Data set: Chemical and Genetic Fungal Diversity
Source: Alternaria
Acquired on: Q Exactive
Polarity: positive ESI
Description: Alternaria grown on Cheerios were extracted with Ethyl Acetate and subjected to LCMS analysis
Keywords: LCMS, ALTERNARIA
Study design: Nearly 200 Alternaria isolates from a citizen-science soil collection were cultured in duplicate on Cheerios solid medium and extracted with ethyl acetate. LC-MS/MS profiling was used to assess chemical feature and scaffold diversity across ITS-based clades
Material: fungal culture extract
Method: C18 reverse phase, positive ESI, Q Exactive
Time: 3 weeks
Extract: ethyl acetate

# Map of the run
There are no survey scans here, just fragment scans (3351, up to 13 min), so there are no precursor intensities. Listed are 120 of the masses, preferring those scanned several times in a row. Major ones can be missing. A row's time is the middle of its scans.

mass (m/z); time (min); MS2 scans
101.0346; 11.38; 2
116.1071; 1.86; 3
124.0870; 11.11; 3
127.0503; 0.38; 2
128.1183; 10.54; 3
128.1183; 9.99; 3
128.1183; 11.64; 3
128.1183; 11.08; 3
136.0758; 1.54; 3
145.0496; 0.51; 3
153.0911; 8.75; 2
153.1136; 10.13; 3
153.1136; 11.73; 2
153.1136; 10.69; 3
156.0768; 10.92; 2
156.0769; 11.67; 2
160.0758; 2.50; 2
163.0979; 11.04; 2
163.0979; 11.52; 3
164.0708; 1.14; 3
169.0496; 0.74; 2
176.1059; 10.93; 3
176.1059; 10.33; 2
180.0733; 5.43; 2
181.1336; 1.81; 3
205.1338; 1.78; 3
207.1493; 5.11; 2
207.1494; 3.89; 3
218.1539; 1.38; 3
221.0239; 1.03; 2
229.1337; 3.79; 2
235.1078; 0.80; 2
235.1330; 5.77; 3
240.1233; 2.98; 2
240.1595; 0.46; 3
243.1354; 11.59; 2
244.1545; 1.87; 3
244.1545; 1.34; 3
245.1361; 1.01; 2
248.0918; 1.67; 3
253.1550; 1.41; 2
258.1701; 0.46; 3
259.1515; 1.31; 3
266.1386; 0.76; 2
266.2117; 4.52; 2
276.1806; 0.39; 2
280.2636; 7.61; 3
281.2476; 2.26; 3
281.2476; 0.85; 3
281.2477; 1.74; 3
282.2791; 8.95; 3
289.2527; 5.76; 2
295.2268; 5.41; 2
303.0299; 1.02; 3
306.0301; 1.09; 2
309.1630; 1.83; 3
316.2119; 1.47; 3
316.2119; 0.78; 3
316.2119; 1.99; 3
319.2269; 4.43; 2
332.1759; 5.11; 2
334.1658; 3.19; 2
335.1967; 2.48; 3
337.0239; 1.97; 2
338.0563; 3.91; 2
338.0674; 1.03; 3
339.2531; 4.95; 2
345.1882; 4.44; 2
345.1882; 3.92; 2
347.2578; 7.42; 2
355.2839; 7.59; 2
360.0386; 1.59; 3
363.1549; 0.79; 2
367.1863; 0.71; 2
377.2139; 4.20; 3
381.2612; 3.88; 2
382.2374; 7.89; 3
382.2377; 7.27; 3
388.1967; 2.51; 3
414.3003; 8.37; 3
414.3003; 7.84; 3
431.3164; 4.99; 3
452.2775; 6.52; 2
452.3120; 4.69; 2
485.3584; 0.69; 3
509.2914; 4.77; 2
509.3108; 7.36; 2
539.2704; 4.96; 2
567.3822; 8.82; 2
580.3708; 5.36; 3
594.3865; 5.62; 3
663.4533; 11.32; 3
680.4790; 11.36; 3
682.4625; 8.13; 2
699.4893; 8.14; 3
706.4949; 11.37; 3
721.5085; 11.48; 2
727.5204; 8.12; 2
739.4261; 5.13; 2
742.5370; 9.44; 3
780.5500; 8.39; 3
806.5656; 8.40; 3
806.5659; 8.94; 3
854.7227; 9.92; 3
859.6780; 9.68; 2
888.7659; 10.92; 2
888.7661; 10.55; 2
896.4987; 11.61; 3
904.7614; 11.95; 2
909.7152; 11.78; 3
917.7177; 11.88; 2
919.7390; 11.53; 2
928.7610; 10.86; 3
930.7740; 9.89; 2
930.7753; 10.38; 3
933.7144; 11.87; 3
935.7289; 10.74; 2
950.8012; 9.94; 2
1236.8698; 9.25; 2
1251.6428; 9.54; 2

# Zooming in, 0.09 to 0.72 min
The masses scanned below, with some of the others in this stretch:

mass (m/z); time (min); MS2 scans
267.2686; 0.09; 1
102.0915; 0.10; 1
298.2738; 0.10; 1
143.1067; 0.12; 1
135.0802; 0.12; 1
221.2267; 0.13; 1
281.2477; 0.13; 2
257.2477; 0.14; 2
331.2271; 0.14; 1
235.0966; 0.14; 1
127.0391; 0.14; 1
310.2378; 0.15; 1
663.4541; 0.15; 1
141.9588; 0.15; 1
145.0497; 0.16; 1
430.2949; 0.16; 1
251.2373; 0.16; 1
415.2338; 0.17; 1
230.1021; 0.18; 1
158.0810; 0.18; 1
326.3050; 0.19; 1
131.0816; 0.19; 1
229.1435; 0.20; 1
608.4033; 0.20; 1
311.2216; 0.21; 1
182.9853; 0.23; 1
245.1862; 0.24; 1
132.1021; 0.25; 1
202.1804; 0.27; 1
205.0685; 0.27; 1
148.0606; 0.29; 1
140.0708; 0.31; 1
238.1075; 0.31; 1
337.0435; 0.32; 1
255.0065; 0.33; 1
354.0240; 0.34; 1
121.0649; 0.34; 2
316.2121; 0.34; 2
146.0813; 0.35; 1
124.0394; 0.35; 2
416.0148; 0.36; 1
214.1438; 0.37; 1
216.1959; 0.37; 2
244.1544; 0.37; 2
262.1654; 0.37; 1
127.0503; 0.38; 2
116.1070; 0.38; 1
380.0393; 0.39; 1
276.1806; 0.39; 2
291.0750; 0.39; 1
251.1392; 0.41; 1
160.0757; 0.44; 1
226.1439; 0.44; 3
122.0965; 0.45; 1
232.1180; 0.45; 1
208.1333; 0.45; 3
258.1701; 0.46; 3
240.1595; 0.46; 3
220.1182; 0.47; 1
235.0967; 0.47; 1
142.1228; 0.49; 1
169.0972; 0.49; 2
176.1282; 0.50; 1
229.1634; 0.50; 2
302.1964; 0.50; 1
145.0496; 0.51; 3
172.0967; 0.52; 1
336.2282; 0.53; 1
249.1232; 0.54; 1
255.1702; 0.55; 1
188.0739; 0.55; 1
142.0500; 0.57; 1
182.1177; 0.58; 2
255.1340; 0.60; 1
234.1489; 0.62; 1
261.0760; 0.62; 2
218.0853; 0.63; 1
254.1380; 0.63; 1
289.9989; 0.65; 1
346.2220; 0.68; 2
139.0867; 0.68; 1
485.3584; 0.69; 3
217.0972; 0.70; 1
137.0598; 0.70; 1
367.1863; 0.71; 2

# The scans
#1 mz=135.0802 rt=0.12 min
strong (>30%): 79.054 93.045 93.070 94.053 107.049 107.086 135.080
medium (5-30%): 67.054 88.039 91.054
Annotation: Composition C9H11O+; not identified further.
Peaks:
  m/z 67.054 C5H7+ loss of C4H4O
  m/z 79.054 C6H7+ loss of C3H4O
  m/z 91.054 C7H7+ loss of C2H4O
  m/z 93.070 C7H9+ loss of C2H2O
  m/z 107.049 C7H7O+ loss of C2H4
  m/z 107.086 C8H11+ loss of CO
  m/z 135.080 precursor

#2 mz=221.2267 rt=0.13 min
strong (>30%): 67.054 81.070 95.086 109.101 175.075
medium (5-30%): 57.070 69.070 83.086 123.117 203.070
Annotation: Composition C16H29+; not identified further.
Peaks:
  m/z 57.070 C4H9+
  m/z 67.054 C5H7+
  m/z 69.070 C5H9+
  m/z 81.070 C6H9+
  m/z 83.086 C6H11+
  m/z 95.086 C7H11+
  m/z 109.101 C8H13+
  m/z 123.117 C9H15+ loss of C7H14
Structure candidates for C16H30O [M+H-H2O]+, most likely first:
  5% hexadeca-1,3-dien-6-ol, C=CC=CCC(O)CCCCCCCCCC
  95% not listed

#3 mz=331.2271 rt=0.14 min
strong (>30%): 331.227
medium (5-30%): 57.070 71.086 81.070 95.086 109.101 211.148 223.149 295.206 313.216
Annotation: Composition C21H31O3+; not identified further.
Peaks:
  m/z 57.070 C4H9+
  m/z 71.086 C5H11+
  m/z 81.070 C6H9+
  m/z 95.086 C7H11+
  m/z 109.101 C8H13+
  m/z 211.148 C16H19+
  m/z 295.206 C21H27O+ loss of 2 H2O
  m/z 313.216 C21H29O2+ loss of H2O
  m/z 331.227 precursor

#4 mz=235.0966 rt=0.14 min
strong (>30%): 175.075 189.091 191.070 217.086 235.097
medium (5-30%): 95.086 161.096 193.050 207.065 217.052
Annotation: Likely formula C13H14O4 ([M+H]+, ion C13H15O4+).
Peaks:
  m/z 95.086 C7H11+
  m/z 161.096 C11H13O+ loss of C2H2O3
  m/z 175.075 C11H11O2+ loss of C2H4O2
  m/z 189.091 C12H13O2+ loss of CH2O2
  m/z 191.070 C11H11O3+ loss of C2H4O
  m/z 193.050 C10H9O4+ loss of C3H6
  m/z 207.065 C11H11O4+ loss of C2H4
  m/z 217.086 C13H13O3+ loss of H2O
  m/z 235.097 precursor

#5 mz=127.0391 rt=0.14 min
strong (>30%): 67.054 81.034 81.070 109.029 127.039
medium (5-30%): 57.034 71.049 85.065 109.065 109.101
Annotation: Composition C6H7O3+; not identified further.
Peaks:
  m/z 57.034 C3H5O+ loss of C3H2O2
  m/z 71.049 C4H7O+ loss of C2O2
  m/z 81.034 C5H5O+ loss of CH2O2
  m/z 109.029 C6H5O2+ loss of H2O
  m/z 127.039 precursor

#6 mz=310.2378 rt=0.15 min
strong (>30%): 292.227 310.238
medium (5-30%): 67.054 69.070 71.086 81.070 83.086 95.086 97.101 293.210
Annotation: Composition C18H32NO3+; not identified further.
Peaks:
  m/z 67.054 C5H7+
  m/z 69.070 C5H9+
  m/z 71.086 C5H11+
  m/z 81.070 C6H9+
  m/z 83.086 C6H11+
  m/z 95.086 C7H11+
  m/z 97.101 C7H13+
  m/z 292.227 C18H30NO2+ loss of H2O
  m/z 310.238 precursor

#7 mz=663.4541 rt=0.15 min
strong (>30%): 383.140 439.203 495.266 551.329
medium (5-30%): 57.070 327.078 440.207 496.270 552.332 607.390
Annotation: Tris(2,4-di-tert-butylphenyl)phosphate, C42H63O4P, [M+H]+, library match (level 2). SMILES CC(C)(C)c1cc(C(C)(C)C)ccc1OP(=O)(Oc1ccc(C(C)(C)C)cc1C(C)(C)C)Oc1ccc(C(C)(C)C)cc1C(C)(C)C.
Peaks:
  m/z 327.078 C18H16O4P+
  m/z 383.140 C22H24O4P+
  m/z 439.203 C26H32O4P+
  m/z 495.266 C30H40O4P+
  m/z 551.329 C34H48O4P+
  m/z 607.390 C38H56O4P+ loss of C4H8

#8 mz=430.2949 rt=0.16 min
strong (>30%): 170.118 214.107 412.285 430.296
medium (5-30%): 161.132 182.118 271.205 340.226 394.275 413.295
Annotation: Level 3: C26H39NO4 | [M+H]+ | CCC(C)c1c(O)c(C(=O)C2C3C(C)CC(C)CC3C=CC2C2(C)OC2C)c(O)n1C or isomer.
Peaks:
  m/z 161.132 C12H17+
  m/z 170.118 C9H16NO2+
  m/z 182.118 C10H16NO2+
  m/z 214.107 C10H16NO4+
  m/z 340.226 C22H30NO2+ loss of C4H10O2
  m/z 394.275 C26H36NO2+ loss of 2 H2O
  m/z 412.285 C26H38NO3+ loss of H2O
  m/z 430.296 precursor

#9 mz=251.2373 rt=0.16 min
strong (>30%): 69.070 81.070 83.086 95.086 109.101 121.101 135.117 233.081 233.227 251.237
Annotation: Composition C17H31O+; not identified further.
Peaks:
  m/z 69.070 C5H9+
  m/z 81.070 C6H9+
  m/z 83.086 C6H11+
  m/z 95.086 C7H11+
  m/z 109.101 C8H13+
  m/z 121.101 C9H13+
  m/z 135.117 C10H15+
  m/z 233.227 C17H29+ loss of H2O
  m/z 251.237 precursor

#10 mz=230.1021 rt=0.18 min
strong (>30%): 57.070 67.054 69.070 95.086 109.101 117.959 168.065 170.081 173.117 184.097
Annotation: Composition C10H16NO5+; not identified further.
Peaks:
  m/z 57.070 C4H9+
  m/z 67.054 C5H7+
  m/z 69.070 C5H9+
  m/z 95.086 C7H11+
  m/z 109.101 C8H13+
  m/z 168.065 C8H10NO3+ loss of C2H6O2
  m/z 170.081 C8H12NO3+ loss of C2H4O2
  m/z 184.097 C9H14NO3+ loss of CH2O2

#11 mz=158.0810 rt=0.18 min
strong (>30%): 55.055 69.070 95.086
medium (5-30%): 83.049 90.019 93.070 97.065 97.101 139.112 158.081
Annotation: Likely formula C7H11NO3 ([M+H]+, ion C7H12NO3+).
Peaks:
  m/z 55.055 C4H7+
  m/z 69.070 C5H9+ loss of C2H3NO3
  m/z 83.049 C5H7O+ loss of C2H5NO2
  m/z 90.019 C2H4NO3+ loss of C5H8
  m/z 97.065 C6H9O+ loss of CH3NO2
  m/z 158.081 precursor

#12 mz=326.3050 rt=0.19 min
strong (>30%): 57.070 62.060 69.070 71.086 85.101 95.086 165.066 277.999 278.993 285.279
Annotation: Lipid: NAE 18:1 (C20H39NO2, [M+H]+).
Peaks:
  m/z 57.070 C4H9+
  m/z 62.060 C2H8NO+
  m/z 69.070 C5H9+
  m/z 71.086 C5H11+
  m/z 85.101 C6H13+
  m/z 95.086 C7H11+
  m/z 285.279 C18H37O2+ loss of C2H3N

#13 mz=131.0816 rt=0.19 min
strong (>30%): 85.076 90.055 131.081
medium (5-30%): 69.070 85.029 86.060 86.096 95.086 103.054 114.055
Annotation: Composition C5H11N2O2+; not identified further.
Peaks:
  m/z 85.029 C4H5O2+ loss of CH6N2
  m/z 85.076 C4H9N2+ loss of CH2O2
  m/z 86.060 C4H8NO+ loss of CH3NO
  m/z 90.055 C3H8NO2+ loss of C2H3N
  m/z 114.055 C5H8NO2+ loss of NH3
  m/z 131.081 precursor

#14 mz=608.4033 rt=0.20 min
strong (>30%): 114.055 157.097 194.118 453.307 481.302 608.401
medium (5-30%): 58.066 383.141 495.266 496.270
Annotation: Likely formula C31H53N5O7 ([M+H]+, ion C31H54N5O7+). Class: Peptidomimetics.
Peaks:
  m/z 58.066 C3H8N+
  m/z 114.055 C5H8NO2+
  m/z 157.097 C7H13N2O2+
  m/z 194.118 C11H16NO2+
  m/z 453.307 C23H41N4O5+
  m/z 481.302 C24H41N4O6+
  m/z 608.401 precursor
Structure candidates for C31H53N5O7 [M+H]+, most likely first:
  7% CCC(C)C1NC(=O)C2CCCN2C(=O)C(C(C)CC)OC(=O)CCNC(=O)C(C)N(C)C(=O)C(C(C)CC)N(C)C1=O
  6% CCC(C)C1N=C(O)C2CCCN2C(=O)C(CC(C)C)OC(=O)CCN=C(O)C(C)N(C)C(=O)C(C(C)CC)N(C)C1=O
  87% not listed

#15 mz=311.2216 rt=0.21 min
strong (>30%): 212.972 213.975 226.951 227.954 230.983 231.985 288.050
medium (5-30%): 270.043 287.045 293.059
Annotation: Composition C18H31O4+; not identified further. A better scan would help confirm this. Some main peaks are unassigned, so the spectrum may be mixed.

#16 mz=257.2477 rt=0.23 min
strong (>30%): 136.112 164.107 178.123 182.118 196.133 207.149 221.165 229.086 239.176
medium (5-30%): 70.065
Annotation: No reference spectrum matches. No confident formula.

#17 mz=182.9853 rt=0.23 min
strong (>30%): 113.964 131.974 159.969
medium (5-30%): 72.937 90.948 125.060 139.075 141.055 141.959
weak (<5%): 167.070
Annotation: Reads as inorganic or metal-containing ion.

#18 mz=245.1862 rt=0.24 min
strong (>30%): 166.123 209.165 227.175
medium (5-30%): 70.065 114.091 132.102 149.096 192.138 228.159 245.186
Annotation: Composition C12H25N2O3+; not identified further.
Peaks:
  m/z 70.065 C4H8N+
  m/z 114.091 C6H12NO+
  m/z 132.102 C6H14NO2+
  m/z 149.096 C10H13O+
  m/z 166.123 C10H16NO+
  m/z 192.138 C12H18NO+ loss of 2 H2O + NH3
  m/z 209.165 C12H21N2O+ loss of 2 H2O
  m/z 227.175 C12H23N2O2+ loss of H2O
  m/z 228.159 C12H22NO3+ loss of NH3
  m/z 245.186 precursor

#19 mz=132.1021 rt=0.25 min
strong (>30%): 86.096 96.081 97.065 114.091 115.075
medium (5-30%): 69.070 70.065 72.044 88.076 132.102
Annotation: Likely formula C6H13NO2 ([M+H]+, ion C6H14NO2+).
Peaks:
  m/z 69.070 C5H9+ loss of CH5NO2
  m/z 70.065 C4H8N+ loss of C2H6O2
  m/z 72.044 C3H6NO+ loss of C3H8O
  m/z 86.096 C5H12N+ loss of CH2O2
  m/z 88.076 C4H10NO+ loss of C2H4O
  m/z 96.081 C6H10N+ loss of 2 H2O
  m/z 97.065 C6H9O+ loss of H2O + NH3
  m/z 114.091 C6H12NO+ loss of H2O
  m/z 115.075 C6H11O2+ loss of NH3
  m/z 132.102 precursor
Structure candidates for C6H13NO2 [M+H]+, most likely first:
  16% 3-amino-4-hydroxy-3-methylpentan-2-one, CC(=O)C(C)(N)C(C)O
  13% 3-amino-5-hydroxyhexan-2-one, CC(=O)C(N)CC(C)O
  10% 2-amino-5-hydroxyhexan-3-one, CC(O)CC(=O)C(C)N
  4% 4-amino-5-hydroxyhexan-3-one, CCC(=O)C(N)C(C)O
  3% 2-amino-4-hydroxy-2-methylpentanal, CC(O)CC(C)(N)C=O
  54% not listed

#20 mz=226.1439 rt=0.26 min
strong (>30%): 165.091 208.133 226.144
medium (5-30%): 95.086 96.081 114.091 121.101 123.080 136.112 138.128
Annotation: Composition C12H20NO3+; not identified further.
Peaks:
  m/z 95.086 C7H11+
  m/z 96.081 C6H10N+
  m/z 114.091 C6H12NO+
  m/z 121.101 C9H13+
  m/z 123.080 C8H11O+
  m/z 136.112 C9H14N+ loss of C3H6O3
  m/z 138.128 C9H16N+ loss of C3H4O3
  m/z 165.091 C10H13O2+ loss of C2H7NO
  m/z 208.133 C12H18NO2+ loss of H2O
  m/z 226.144 precursor

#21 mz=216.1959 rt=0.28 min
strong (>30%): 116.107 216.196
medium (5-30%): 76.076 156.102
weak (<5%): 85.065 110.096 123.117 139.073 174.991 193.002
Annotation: Likely formula C12H25NO2 ([M+H]+, ion C12H26NO2+).
Peaks:
  m/z 76.076 C3H10NO+
  m/z 85.065 C5H9O+
  m/z 110.096 C7H12N+
  m/z 116.107 C6H14NO+
  m/z 123.117 C9H15+
  m/z 216.196 precursor

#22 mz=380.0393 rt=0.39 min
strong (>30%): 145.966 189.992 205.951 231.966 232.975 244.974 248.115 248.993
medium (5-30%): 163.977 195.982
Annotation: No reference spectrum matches. No confident formula.

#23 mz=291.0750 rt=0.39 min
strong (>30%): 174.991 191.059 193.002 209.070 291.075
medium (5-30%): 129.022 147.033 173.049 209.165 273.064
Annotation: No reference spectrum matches. No confident formula. Precursor loses H2O to 273.064, C6H10O5 to 129.022.

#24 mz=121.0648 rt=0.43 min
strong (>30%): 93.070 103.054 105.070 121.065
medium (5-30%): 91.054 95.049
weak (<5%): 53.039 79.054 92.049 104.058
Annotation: Composition C8H9O+; not identified further.
Peaks:
  m/z 53.039 C4H5+ loss of C4H4O
  m/z 79.054 C6H7+ loss of C2H2O
  m/z 91.054 C7H7+ loss of CH2O
  m/z 93.070 C7H9+ loss of CO
  m/z 95.049 C6H7O+ loss of C2H2
  m/z 103.054 C8H7+ loss of H2O
  m/z 121.065 precursor

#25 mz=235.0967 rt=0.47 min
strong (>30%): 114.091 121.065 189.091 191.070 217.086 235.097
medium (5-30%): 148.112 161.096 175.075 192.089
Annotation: Composition C13H15O4+; not identified further.
Peaks:
  m/z 121.065 C8H9O+
  m/z 161.096 C11H13O+ loss of C2H2O3
  m/z 175.075 C11H11O2+ loss of C2H4O2
  m/z 189.091 C12H13O2+ loss of CH2O2
  m/z 191.070 C11H11O3+ loss of C2H4O
  m/z 217.086 C13H13O3+ loss of H2O
  m/z 235.097 precursor

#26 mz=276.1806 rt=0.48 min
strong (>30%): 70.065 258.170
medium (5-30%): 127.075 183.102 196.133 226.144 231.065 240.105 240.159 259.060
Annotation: Likely formula C13H25NO5 ([M+H]+, ion C13H26NO5+).
Peaks:
  m/z 70.065 C4H8N+
  m/z 127.075 C7H11O2+
  m/z 183.102 C10H15O3+
  m/z 196.133 C11H18NO2+
  m/z 226.144 C12H20NO3+
  m/z 240.159 C13H22NO3+ loss of 2 H2O
  m/z 258.170 C13H24NO4+ loss of H2O

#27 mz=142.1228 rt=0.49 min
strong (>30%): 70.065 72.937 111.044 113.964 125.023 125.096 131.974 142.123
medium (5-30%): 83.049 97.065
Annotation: Composition C8H16NO+; not identified further.

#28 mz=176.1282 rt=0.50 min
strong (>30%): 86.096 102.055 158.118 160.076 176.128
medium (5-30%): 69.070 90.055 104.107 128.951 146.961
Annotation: Likely formula C8H17NO3 ([M+H]+, ion C8H18NO3+).
Peaks:
  m/z 69.070 C5H9+
  m/z 86.096 C5H12N+ loss of C3H6O3
  m/z 90.055 C3H8NO2+ loss of C5H10O
  m/z 102.055 C4H8NO2+ loss of C4H10O
  m/z 104.107 C5H14NO+ loss of C3H4O2
  m/z 158.118 C8H16NO2+ loss of H2O
  m/z 176.128 precursor

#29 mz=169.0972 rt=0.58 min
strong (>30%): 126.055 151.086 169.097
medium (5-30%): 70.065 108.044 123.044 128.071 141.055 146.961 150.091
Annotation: Tentative composition C8H13N2O2+.
Peaks:
  m/z 70.065 C4H8N+ loss of C4H5NO2
  m/z 108.044 C6H6NO+ loss of C2H7NO
  m/z 123.044 C7H7O2+ loss of CH6N2
  m/z 126.055 C6H8NO2+ loss of C2H5N
  m/z 128.071 C6H10NO2+ loss of C2H3N
  m/z 151.086 C8H11N2O+ loss of H2O
  m/z 169.097 precursor

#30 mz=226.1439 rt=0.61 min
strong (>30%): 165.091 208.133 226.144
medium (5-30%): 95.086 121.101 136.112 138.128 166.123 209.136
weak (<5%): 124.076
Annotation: Composition C12H20NO3+; not identified further.
Peaks:
  m/z 95.086 C7H11+
  m/z 121.101 C9H13+
  m/z 124.076 C7H10NO+
  m/z 136.112 C9H14N+ loss of C3H6O3
  m/z 138.128 C9H16N+ loss of C3H4O3
  m/z 165.091 C10H13O2+ loss of C2H7NO
  m/z 166.123 C10H16NO+ loss of C2H4O2
  m/z 208.133 C12H18NO2+ loss of H2O
  m/z 226.144 precursor

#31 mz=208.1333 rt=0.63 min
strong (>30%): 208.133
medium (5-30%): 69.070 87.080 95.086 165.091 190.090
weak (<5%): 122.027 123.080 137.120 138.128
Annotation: Composition C12H18NO2+; not identified further.
Peaks:
  m/z 69.070 C5H9+
  m/z 87.080 C5H11O+
  m/z 95.086 C7H11+
  m/z 123.080 C8H11O+ loss of C4H7NO
  m/z 138.128 C9H16N+ loss of C3H2O2
  m/z 165.091 C10H13O2+ loss of C2H5N
  m/z 208.133 precursor

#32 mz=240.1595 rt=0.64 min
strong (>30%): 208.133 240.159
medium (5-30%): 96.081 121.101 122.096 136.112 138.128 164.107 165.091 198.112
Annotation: Composition C13H22NO3+; not identified further.
Peaks:
  m/z 96.081 C6H10N+
  m/z 121.101 C9H13+
  m/z 122.096 C8H12N+
  m/z 136.112 C9H14N+
  m/z 138.128 C9H16N+
  m/z 164.107 C10H14NO+ loss of C3H8O2
  m/z 165.091 C10H13O2+ loss of C3H9NO
  m/z 198.112 C10H16NO3+ loss of C3H6
  m/z 208.133 C12H18NO2+ loss of CH4O
  m/z 240.159 precursor

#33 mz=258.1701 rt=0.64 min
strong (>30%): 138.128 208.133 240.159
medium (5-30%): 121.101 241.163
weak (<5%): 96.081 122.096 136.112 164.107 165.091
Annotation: Elutes with scan 26, and the two masses fit one molecule, C13H25NO5, as [M+H]+ there and [M+H-H2O]+ here. The ion is then C13H24NO4+.
Peaks:
  m/z 96.081 C6H10N+
  m/z 121.101 C9H13+
  m/z 136.112 C9H14N+
  m/z 138.128 C9H16N+
  m/z 164.107 C10H14NO+
  m/z 165.091 C10H13O2+
  m/z 208.133 C12H18NO2+
  m/z 240.159 C13H22NO3+ loss of H2O

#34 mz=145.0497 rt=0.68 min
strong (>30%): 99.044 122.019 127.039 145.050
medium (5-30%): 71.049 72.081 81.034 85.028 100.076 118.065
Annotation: Composition C6H9O4+; not identified further.
Peaks:
  m/z 71.049 C4H7O+ loss of C2H2O3
  m/z 81.034 C5H5O+ loss of CH2O2 + H2O
  m/z 85.028 C4H5O2+ loss of C2H4O2
  m/z 99.044 C5H7O2+ loss of CH2O2
  m/z 127.039 C6H7O3+ loss of H2O
  m/z 145.050 precursor

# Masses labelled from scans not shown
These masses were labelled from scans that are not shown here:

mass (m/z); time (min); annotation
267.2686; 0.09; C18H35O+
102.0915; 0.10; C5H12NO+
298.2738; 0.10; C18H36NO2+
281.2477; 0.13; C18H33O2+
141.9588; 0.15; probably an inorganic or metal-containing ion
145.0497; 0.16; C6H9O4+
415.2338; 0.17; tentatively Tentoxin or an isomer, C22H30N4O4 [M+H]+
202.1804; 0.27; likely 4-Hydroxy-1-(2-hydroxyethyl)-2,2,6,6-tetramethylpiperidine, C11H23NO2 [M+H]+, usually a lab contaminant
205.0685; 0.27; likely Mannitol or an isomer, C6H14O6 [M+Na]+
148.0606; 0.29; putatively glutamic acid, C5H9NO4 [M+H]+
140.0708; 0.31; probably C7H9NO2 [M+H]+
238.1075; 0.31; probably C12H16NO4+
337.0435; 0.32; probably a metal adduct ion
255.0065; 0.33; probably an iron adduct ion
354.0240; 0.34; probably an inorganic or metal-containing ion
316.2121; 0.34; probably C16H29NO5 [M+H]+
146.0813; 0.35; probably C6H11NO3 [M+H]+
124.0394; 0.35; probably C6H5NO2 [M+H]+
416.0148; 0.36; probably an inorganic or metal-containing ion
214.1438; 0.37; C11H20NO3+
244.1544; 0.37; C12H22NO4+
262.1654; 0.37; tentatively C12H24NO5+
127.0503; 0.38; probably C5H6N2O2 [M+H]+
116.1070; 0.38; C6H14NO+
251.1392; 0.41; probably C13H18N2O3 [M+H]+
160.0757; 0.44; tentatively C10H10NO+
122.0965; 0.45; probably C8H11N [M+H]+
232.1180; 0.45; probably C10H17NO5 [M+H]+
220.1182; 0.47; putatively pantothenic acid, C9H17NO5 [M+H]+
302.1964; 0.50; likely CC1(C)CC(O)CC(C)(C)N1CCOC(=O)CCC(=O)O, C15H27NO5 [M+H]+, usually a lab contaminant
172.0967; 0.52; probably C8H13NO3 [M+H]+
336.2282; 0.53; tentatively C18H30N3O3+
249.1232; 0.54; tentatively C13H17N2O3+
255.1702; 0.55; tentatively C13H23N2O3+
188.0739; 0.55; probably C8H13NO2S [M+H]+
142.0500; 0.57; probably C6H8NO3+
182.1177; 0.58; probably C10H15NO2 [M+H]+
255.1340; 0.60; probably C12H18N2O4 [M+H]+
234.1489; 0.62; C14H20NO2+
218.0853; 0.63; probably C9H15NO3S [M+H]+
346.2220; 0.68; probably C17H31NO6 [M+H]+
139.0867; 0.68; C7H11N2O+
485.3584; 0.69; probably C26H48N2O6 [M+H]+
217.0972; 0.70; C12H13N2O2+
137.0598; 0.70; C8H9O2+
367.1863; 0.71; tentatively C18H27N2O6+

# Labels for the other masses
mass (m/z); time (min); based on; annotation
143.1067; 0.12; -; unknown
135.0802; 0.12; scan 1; C9H11O+
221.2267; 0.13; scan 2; C16H29+
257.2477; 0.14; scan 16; unknown
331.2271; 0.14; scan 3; C21H31O3+
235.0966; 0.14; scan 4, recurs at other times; probably C13H14O4 [M+H]+ (perhaps background, or a peak's tail)
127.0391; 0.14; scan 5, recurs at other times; C6H7O3+ (perhaps background, or a peak's tail)
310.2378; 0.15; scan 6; C18H32NO3+
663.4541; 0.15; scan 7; putatively Tris(2,4-di-tert-butylphenyl)phosphate, C42H63O4P [M+H]+, usually a lab contaminant
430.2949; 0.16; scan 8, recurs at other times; tentatively CCC(C)c1c(O)c(C(=O)C2C3C(C)CC(C)CC3C=CC2C2(C)OC2C)c(O)n1C or an isomer, C26H39NO4 [M+H]+ (perhaps background, or a peak's tail)
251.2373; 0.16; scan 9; C17H31O+
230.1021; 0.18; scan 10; C10H16NO5+
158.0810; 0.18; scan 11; probably C7H11NO3 [M+H]+
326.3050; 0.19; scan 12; NAE 18:1, C20H39NO2 [M+H]+
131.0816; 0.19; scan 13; C5H11N2O2+
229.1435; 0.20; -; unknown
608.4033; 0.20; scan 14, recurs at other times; probably C31H53N5O7 [M+H]+ (perhaps background, or a peak's tail)
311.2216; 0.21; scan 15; probably C18H31O4+ (the spectrum may be mixed)
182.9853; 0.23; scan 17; probably an inorganic or metal-containing ion
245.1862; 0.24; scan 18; C12H25N2O3+
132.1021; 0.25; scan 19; probably C6H13NO2 [M+H]+
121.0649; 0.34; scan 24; C8H9O+
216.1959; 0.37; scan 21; probably C12H25NO2 [M+H]+
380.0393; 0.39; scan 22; unknown
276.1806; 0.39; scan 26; probably C13H25NO5 [M+H]+
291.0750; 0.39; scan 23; unknown
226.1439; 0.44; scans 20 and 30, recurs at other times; C12H20NO3+ (perhaps background, or a peak's tail)
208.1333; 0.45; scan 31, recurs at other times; C12H18NO2+ (perhaps background, or a peak's tail)
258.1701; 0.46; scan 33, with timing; probably [M+H-H2O]+ of the molecule that gives 276.1806 (C13H25NO5)
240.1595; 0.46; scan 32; C13H22NO3+
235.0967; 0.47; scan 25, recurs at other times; C13H15O4+ (perhaps background, or a peak's tail)
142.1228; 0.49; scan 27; probably C8H16NO+
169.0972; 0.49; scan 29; tentatively C8H13N2O2+
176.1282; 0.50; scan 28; probably C8H17NO3 [M+H]+
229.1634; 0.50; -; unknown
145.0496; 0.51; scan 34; C6H9O4+
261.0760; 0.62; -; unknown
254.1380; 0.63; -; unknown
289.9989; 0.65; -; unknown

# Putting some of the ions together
- At 0.39 min, 2 masses probably come from one molecule, C13H25NO5: 276.1806 [M+H]+ and 258.1701 [M+H-H2O]+.